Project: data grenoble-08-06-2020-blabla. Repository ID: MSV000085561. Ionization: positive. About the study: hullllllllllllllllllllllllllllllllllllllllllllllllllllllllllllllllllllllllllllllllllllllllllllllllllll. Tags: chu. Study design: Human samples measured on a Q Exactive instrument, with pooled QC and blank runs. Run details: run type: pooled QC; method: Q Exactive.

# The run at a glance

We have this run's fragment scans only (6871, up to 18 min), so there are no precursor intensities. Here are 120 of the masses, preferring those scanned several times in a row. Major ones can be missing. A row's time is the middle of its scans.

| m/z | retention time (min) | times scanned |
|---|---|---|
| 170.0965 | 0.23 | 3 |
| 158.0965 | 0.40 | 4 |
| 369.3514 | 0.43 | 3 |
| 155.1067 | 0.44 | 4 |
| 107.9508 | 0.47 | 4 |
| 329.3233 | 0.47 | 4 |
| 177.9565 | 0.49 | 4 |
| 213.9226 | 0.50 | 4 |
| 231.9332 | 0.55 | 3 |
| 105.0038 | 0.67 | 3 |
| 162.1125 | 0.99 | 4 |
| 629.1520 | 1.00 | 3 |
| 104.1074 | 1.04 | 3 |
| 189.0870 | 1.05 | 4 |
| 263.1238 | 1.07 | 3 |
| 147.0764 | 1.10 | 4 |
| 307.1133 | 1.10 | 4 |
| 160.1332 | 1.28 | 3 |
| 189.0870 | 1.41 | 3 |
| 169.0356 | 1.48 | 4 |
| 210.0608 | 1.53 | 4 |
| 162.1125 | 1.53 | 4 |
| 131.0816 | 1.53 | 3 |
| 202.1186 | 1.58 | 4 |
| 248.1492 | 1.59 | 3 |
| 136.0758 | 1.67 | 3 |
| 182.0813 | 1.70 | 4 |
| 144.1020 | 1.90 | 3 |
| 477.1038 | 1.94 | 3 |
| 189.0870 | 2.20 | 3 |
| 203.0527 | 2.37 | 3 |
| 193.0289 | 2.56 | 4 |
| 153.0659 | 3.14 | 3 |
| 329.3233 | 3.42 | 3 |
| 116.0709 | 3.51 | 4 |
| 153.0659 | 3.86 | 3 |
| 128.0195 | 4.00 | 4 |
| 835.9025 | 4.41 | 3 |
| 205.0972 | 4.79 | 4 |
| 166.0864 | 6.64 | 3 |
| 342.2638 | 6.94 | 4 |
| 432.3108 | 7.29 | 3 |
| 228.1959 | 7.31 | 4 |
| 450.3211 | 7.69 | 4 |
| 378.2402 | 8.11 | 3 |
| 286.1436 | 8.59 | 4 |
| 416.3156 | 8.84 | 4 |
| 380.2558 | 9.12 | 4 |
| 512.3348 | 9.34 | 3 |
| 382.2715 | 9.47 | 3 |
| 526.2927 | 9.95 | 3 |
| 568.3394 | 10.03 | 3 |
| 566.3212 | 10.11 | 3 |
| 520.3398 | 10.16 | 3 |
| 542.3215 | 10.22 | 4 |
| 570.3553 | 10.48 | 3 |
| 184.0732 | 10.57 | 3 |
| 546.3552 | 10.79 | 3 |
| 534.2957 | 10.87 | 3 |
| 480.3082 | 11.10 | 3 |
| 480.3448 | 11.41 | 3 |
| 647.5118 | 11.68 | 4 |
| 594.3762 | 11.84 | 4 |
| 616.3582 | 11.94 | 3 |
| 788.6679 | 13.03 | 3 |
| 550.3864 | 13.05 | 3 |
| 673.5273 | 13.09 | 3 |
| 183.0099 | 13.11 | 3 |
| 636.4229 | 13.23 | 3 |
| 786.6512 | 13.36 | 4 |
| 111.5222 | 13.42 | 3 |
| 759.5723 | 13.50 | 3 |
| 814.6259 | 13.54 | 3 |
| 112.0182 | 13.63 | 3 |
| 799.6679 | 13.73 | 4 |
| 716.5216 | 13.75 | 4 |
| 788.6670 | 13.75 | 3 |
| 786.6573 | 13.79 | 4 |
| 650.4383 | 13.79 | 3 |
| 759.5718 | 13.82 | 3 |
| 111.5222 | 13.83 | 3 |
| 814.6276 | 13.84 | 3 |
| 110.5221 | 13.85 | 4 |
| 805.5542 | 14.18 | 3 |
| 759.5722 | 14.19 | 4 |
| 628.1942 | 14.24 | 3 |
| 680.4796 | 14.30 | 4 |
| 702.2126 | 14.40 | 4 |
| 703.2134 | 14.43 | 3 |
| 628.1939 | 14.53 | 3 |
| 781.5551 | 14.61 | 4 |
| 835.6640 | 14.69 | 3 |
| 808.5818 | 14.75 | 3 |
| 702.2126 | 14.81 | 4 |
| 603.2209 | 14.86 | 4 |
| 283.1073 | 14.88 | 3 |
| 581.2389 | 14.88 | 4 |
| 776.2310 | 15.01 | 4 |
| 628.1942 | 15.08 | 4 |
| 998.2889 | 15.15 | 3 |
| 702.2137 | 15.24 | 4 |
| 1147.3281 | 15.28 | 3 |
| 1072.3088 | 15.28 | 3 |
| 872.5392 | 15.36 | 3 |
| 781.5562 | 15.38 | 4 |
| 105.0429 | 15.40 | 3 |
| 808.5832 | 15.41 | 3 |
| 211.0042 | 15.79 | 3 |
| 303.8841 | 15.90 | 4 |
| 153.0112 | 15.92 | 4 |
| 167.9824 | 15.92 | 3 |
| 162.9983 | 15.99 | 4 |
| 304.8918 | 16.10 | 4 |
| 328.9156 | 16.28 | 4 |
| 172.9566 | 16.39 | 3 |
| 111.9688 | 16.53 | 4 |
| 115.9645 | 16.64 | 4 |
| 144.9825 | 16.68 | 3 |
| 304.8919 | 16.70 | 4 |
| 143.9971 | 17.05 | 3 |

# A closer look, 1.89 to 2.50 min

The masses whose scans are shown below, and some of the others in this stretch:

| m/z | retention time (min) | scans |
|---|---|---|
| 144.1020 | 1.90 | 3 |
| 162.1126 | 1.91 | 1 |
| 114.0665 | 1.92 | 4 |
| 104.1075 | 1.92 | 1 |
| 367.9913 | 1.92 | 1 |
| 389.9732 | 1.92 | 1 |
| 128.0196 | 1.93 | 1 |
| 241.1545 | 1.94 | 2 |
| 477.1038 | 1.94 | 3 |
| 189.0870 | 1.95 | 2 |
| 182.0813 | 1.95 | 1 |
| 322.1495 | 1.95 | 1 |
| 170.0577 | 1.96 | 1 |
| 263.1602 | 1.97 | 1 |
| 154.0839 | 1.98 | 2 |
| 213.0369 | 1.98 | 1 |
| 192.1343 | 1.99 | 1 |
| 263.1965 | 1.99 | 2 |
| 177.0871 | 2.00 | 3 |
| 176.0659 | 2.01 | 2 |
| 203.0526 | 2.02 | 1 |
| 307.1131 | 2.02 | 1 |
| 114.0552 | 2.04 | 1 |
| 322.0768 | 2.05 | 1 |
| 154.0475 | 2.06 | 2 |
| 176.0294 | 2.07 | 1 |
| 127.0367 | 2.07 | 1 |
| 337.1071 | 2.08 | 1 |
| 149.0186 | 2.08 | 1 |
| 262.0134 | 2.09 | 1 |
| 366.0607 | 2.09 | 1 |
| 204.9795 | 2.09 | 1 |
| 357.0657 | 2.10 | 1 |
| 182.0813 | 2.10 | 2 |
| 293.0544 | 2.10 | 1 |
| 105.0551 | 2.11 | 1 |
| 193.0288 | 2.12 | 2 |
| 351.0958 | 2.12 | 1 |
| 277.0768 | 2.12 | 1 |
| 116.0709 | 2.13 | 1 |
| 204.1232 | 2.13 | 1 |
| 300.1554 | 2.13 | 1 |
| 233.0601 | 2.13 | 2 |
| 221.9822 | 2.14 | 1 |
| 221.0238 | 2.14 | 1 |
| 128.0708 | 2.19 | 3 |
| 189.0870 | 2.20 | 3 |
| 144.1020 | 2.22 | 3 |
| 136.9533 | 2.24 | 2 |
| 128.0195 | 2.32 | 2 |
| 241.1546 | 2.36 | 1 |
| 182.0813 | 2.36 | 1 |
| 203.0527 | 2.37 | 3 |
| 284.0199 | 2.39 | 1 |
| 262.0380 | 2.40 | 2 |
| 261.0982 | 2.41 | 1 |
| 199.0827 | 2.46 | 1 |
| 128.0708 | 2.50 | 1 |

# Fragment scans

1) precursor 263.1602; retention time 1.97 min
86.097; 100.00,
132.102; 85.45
C11H23N2O5+; most likely C11H22N2O5 as [M+H]+. No structure assigned.
Fragment ions:
86.097: C5H12N+
132.102: C6H14NO2+

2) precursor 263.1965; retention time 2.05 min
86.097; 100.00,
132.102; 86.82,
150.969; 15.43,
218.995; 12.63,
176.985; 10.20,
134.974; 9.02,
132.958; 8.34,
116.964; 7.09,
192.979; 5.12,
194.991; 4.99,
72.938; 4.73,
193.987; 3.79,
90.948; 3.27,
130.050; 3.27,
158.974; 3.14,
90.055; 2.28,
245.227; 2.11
The ion is C12H27N2O4+.
Fragment ions:
86.097: C5H12N+
132.102: C6H14NO2+

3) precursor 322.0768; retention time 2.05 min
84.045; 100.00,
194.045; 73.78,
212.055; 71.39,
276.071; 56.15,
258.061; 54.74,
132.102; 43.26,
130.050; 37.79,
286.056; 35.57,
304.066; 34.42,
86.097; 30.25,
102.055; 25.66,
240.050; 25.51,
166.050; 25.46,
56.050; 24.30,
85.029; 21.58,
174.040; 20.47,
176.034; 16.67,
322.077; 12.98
C11H16NO10+; most likely C11H15NO10 as [M+H]+. No structure assigned. Class: Carboxylic acids and derivatives.
Fragment ions:
56.050: C3H6N+
84.045: C4H6NO+
85.029: C4H5O2+
86.097: C5H12N+
102.055: C4H8NO2+
130.050: C5H8NO3+
166.050: C8H8NO3+
174.040: C6H8NO5+
176.034: C9H6NO3+
194.045: C9H8NO4+
212.055: C9H10NO5+
240.050: C10H10NO6+
258.061: C10H12NO7+ loss of CH2O2 + H2O
286.056: C11H12NO8+ loss of 2 H2O
322.077: C11H16NO10+ precursor
Ranked candidates for C11H15NO10 [M+H]+:
O=C(O)CCC(NC(=O)CC(O)(CC(=O)O)C(=O)O)C(=O)O: 0.37
O=C(O)CCC(NC(=O)C(O)(CC(=O)O)CC(=O)O)C(=O)O: 0.11
NC(CCC(=O)O)C(=O)OC(CC(=O)O)(CC(=O)O)C(=O)O: 0.06
something else: 0.46

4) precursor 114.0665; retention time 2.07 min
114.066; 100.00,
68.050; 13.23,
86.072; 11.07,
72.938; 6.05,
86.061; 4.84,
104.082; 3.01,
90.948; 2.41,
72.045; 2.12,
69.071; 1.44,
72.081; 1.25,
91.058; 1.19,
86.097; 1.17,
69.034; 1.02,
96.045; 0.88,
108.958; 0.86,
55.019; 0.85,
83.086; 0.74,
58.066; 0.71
Tentative composition C4H8N3O+.

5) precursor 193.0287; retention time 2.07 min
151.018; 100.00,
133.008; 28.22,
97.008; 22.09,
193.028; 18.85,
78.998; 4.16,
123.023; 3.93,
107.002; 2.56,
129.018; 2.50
Losses from the precursor: C2H2O to 151.018, C2H4O2 to 133.008.

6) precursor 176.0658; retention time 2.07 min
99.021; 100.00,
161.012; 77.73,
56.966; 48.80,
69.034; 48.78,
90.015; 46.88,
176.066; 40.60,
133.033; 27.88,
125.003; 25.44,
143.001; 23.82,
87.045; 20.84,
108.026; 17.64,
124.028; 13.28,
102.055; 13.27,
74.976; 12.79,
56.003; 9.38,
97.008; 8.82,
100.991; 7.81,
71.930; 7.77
No confident match or formula.

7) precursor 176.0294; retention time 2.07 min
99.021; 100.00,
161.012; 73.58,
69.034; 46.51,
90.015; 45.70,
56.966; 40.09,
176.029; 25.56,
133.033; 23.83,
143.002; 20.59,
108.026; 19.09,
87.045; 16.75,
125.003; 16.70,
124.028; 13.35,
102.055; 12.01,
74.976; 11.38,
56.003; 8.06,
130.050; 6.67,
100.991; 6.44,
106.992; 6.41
Unassigned.

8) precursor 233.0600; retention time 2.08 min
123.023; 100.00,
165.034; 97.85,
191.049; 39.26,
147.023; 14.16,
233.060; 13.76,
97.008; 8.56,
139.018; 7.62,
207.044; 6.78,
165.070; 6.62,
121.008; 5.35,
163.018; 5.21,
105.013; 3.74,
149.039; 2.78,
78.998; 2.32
Losses from the precursor: C2H2O to 191.049. Candidate ion formulas, none certain: C16H9O2+, score 0.73.

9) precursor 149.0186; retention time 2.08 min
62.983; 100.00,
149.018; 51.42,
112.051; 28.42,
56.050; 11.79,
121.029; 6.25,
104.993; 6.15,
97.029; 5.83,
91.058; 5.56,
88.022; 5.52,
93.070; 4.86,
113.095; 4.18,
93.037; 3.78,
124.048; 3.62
Likely inorganic or metal-containing ion. A better scan would help confirm this.

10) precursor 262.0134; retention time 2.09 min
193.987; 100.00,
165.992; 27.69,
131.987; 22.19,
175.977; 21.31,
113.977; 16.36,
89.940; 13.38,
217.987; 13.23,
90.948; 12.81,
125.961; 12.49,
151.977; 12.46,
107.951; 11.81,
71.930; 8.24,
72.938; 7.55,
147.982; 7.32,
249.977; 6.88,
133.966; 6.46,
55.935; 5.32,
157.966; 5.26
Likely inorganic or metal-containing ion.

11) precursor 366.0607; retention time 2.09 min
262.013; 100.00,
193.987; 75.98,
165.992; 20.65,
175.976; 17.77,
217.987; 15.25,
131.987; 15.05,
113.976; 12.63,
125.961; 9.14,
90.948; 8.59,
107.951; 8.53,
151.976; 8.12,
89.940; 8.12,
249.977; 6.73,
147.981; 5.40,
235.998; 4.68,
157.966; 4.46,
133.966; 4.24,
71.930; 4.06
Likely inorganic or metal-containing ion.

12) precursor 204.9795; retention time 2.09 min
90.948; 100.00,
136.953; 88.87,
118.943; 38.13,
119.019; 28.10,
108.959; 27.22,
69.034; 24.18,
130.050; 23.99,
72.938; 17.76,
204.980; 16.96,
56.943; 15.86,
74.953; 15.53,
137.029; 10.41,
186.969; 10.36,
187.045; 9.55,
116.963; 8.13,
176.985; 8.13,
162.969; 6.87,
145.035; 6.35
Likely inorganic or metal-containing ion.

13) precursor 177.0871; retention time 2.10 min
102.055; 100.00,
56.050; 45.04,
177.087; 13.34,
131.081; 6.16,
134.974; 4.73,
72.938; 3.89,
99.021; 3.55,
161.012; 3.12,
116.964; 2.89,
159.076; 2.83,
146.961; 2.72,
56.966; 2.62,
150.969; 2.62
Likely Ethylenediaminediacetic acid, O=C(O)CNCCNCC(=O)O (C6H12N2O4, [M+H]+).
Fragment ions:
56.050: C3H6N+
102.055: C4H8NO2+ (*CCNCC(=O)O)
131.081: C5H11N2O2+ loss of CH2O2
177.087: C6H13N2O4+ precursor
Ranked candidates for C6H12N2O4 [M+H]+:
Ethylenediaminediacetic acid, O=C(O)CNCCNCC(=O)O: 0.70
2-[2-aminoethyl(carboxymethyl)amino]acetic acid, NCCN(CC(=O)O)CC(=O)O: 0.11
something else: 0.19

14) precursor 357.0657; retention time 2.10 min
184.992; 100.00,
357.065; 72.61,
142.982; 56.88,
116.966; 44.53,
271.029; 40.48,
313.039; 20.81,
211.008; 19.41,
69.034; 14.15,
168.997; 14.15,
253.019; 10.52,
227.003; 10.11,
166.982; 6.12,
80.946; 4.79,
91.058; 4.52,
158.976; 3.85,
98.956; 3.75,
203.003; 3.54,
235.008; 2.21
Losses from the precursor: C6H10O4 to 211.008.

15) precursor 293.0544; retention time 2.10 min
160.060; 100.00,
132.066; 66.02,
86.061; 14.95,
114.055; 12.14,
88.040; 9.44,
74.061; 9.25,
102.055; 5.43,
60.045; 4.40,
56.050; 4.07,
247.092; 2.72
No annotation.

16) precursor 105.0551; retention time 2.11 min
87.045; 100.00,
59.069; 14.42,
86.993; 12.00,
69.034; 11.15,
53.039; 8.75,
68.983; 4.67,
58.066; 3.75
C4H9O3+; most likely C4H8O3 as [M+H]+. No structure assigned.
Fragment ions:
69.034: C4H5O+ loss of 2 H2O
87.045: C4H7O2+ loss of H2O
Ranked candidates for C4H8O3 [M+H]+:
4-Hydroxybutyric acid, O=C(O)CCCO: 0.12
something else: 0.88

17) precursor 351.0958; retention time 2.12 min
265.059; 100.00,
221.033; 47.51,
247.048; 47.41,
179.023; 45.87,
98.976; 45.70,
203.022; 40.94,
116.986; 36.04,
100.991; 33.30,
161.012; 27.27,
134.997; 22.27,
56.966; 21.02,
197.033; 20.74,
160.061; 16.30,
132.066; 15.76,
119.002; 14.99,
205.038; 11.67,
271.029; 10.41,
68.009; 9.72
Probably not a sample metabolite as such: calcium adduct ion, CaC13H22NO6Na+.

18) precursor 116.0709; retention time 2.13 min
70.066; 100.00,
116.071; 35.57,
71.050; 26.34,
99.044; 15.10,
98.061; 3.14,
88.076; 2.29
The ion is C5H10NO2+.
Fragment ions:
70.066: C4H8N+ loss of CH2O2
71.050: C4H7O+ loss of CH3NO
99.044: C5H7O2+ loss of NH3
116.071: C5H10NO2+ precursor

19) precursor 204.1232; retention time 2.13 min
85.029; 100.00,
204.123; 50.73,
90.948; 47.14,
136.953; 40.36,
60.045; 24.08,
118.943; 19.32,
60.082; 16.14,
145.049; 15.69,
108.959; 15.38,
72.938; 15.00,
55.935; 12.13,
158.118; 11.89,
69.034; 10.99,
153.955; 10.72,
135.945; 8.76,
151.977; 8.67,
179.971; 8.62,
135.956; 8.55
The ion is C9H18NO4+. A better scan would help confirm this.
Fragment ions:
60.045: C2H6NO+
60.082: C3H10N+
69.034: C4H5O+
85.029: C4H5O2+
145.049: C6H9O4+ loss of C3H9N
158.118: C8H16NO2+ loss of CH2O2
204.123: C9H18NO4+ precursor

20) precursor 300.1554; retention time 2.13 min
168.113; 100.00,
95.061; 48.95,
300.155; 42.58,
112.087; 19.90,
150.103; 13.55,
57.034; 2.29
C13H22N3O5+; most likely C13H21N3O5 as [M+H]+. No structure assigned.
Fragment ions:
95.061: C5H7N2+
112.087: C5H10N3+
150.103: C8H12N3+
168.113: C8H14N3O+
300.155: C13H22N3O5+ precursor
Ranked candidates for C13H21N3O5 [M+H]+:
CCC(=O)NCCc1cn(C2OC(CO)C(O)C2O)cn1: 0.35
something else: 0.65

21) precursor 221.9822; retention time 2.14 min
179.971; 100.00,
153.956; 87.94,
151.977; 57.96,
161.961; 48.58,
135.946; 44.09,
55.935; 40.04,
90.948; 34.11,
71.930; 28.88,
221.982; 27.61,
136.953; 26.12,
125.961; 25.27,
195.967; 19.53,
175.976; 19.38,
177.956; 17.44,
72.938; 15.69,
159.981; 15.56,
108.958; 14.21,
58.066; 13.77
Likely inorganic or metal-containing ion.

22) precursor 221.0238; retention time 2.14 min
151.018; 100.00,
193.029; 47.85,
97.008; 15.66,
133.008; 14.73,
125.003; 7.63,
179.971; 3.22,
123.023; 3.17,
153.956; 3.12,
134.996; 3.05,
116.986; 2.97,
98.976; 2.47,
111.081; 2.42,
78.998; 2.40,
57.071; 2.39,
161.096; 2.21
Likely metal adduct ion.

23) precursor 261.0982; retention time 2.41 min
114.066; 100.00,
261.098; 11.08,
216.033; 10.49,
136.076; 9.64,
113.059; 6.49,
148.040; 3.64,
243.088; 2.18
C12H13N4O3+; most likely C12H12N4O3 as [M+H]+. No structure assigned.
Fragment ions:
114.066: C4H8N3O+
136.076: C8H10NO+
261.098: C12H13N4O3+ precursor
Ranked candidates for C12H12N4O3 [M+H]+:
CN1C(N)=NC(=O)C1C1(O)C(=O)Nc2ccccc21: 0.36
something else: 0.64

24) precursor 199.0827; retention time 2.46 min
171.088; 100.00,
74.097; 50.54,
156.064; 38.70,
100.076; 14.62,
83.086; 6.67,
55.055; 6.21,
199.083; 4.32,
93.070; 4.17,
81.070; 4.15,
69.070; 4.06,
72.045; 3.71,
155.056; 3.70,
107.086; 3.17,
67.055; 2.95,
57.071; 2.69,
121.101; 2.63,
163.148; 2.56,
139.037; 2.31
C7H11N4O3+; most likely C7H10N4O3 as [M+H]+. No structure assigned.
Fragment ions:
55.055: C4H7+
69.070: C5H9+
100.076: C5H10NO+ loss of C2HN3O2
156.064: C5H8N4O2+•
171.088: C6H11N4O2+ loss of CO
199.083: C7H11N4O3+ precursor
Ranked candidates for C7H10N4O3 [M+H]+:
6-Amino-5-(N-methylformylamino)-1-methyluracil, CN(C=O)c1c(N)n(C)c(=O)[nH]c1=O: 0.19
something else: 0.81

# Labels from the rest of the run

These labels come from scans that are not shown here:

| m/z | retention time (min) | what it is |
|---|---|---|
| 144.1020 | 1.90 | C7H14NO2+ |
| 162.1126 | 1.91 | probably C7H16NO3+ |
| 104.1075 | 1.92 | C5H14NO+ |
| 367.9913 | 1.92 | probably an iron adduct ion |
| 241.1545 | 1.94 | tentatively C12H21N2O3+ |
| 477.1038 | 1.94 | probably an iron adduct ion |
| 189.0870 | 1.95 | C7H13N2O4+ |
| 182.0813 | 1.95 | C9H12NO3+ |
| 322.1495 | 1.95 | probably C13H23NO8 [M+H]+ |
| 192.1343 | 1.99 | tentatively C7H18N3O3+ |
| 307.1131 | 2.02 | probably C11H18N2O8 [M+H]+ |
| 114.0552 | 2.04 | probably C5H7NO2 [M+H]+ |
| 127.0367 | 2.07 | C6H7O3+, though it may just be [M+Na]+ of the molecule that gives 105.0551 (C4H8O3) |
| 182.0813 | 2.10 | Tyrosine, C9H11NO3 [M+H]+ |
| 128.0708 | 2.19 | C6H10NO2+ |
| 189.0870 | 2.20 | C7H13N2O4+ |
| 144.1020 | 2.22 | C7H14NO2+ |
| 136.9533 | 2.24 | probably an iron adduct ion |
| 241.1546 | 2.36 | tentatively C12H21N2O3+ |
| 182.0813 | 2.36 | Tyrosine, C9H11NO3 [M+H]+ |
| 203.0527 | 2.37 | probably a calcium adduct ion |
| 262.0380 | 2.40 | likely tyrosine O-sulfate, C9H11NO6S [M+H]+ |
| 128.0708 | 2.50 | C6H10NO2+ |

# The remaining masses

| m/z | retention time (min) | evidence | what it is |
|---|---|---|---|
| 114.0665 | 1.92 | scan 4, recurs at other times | tentatively C4H8N3O+ (perhaps background, or a peak's tail) |
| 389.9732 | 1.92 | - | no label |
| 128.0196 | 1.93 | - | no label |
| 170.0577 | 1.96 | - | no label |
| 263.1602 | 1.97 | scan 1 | probably C11H22N2O5 [M+H]+ |
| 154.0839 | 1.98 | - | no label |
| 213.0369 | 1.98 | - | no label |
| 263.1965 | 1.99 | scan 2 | C12H27N2O4+ |
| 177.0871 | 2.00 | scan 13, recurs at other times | likely Ethylenediaminediacetic acid, C6H12N2O4 [M+H]+ (perhaps background, or a peak's tail) |
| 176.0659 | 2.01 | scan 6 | no label |
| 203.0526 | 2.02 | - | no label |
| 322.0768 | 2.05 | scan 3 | probably C11H15NO10 [M+H]+ |
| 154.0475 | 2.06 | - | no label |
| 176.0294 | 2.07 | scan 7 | no label |
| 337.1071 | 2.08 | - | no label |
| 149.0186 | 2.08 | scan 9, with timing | probably [M+2Na-H]+ of the molecule that gives 105.0551 (C4H8O3) |
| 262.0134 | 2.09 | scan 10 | probably an inorganic or metal-containing ion |
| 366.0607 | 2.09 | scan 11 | probably an inorganic or metal-containing ion |
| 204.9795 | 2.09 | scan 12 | probably an inorganic or metal-containing ion |
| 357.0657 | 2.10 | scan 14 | no label |
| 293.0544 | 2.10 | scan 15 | no label |
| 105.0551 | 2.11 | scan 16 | probably C4H8O3 [M+H]+ |
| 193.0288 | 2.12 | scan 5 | no label |
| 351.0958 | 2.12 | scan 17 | probably a calcium adduct ion |
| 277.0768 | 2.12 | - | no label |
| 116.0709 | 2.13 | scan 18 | C5H10NO2+ |
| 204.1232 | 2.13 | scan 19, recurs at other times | probably C9H18NO4+ (perhaps background, or a peak's tail) |
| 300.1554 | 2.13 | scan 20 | probably C13H21N3O5 [M+H]+ |
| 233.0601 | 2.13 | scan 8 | no label |
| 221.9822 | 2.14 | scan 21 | probably an inorganic or metal-containing ion |
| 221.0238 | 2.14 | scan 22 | probably a metal adduct ion |
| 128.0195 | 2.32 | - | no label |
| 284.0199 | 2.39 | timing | probably [M+Na]+ of the molecule that gives 262.0380 (likely tyrosine O-sulfate) |
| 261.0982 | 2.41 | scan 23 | probably C12H12N4O3 [M+H]+ |
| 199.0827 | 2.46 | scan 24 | probably C7H10N4O3 [M+H]+ |

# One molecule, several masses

- At 2.11 min, 2 masses probably come from one molecule, C4H8O3: 105.0551 [M+H]+ and 149.0186 [M+2Na-H]+.
- At 2.40 min, 2 masses probably come from one molecule, likely tyrosine O-sulfate (C9H11NO6S): 262.0380 [M+H]+ and 284.0199 [M+Na]+.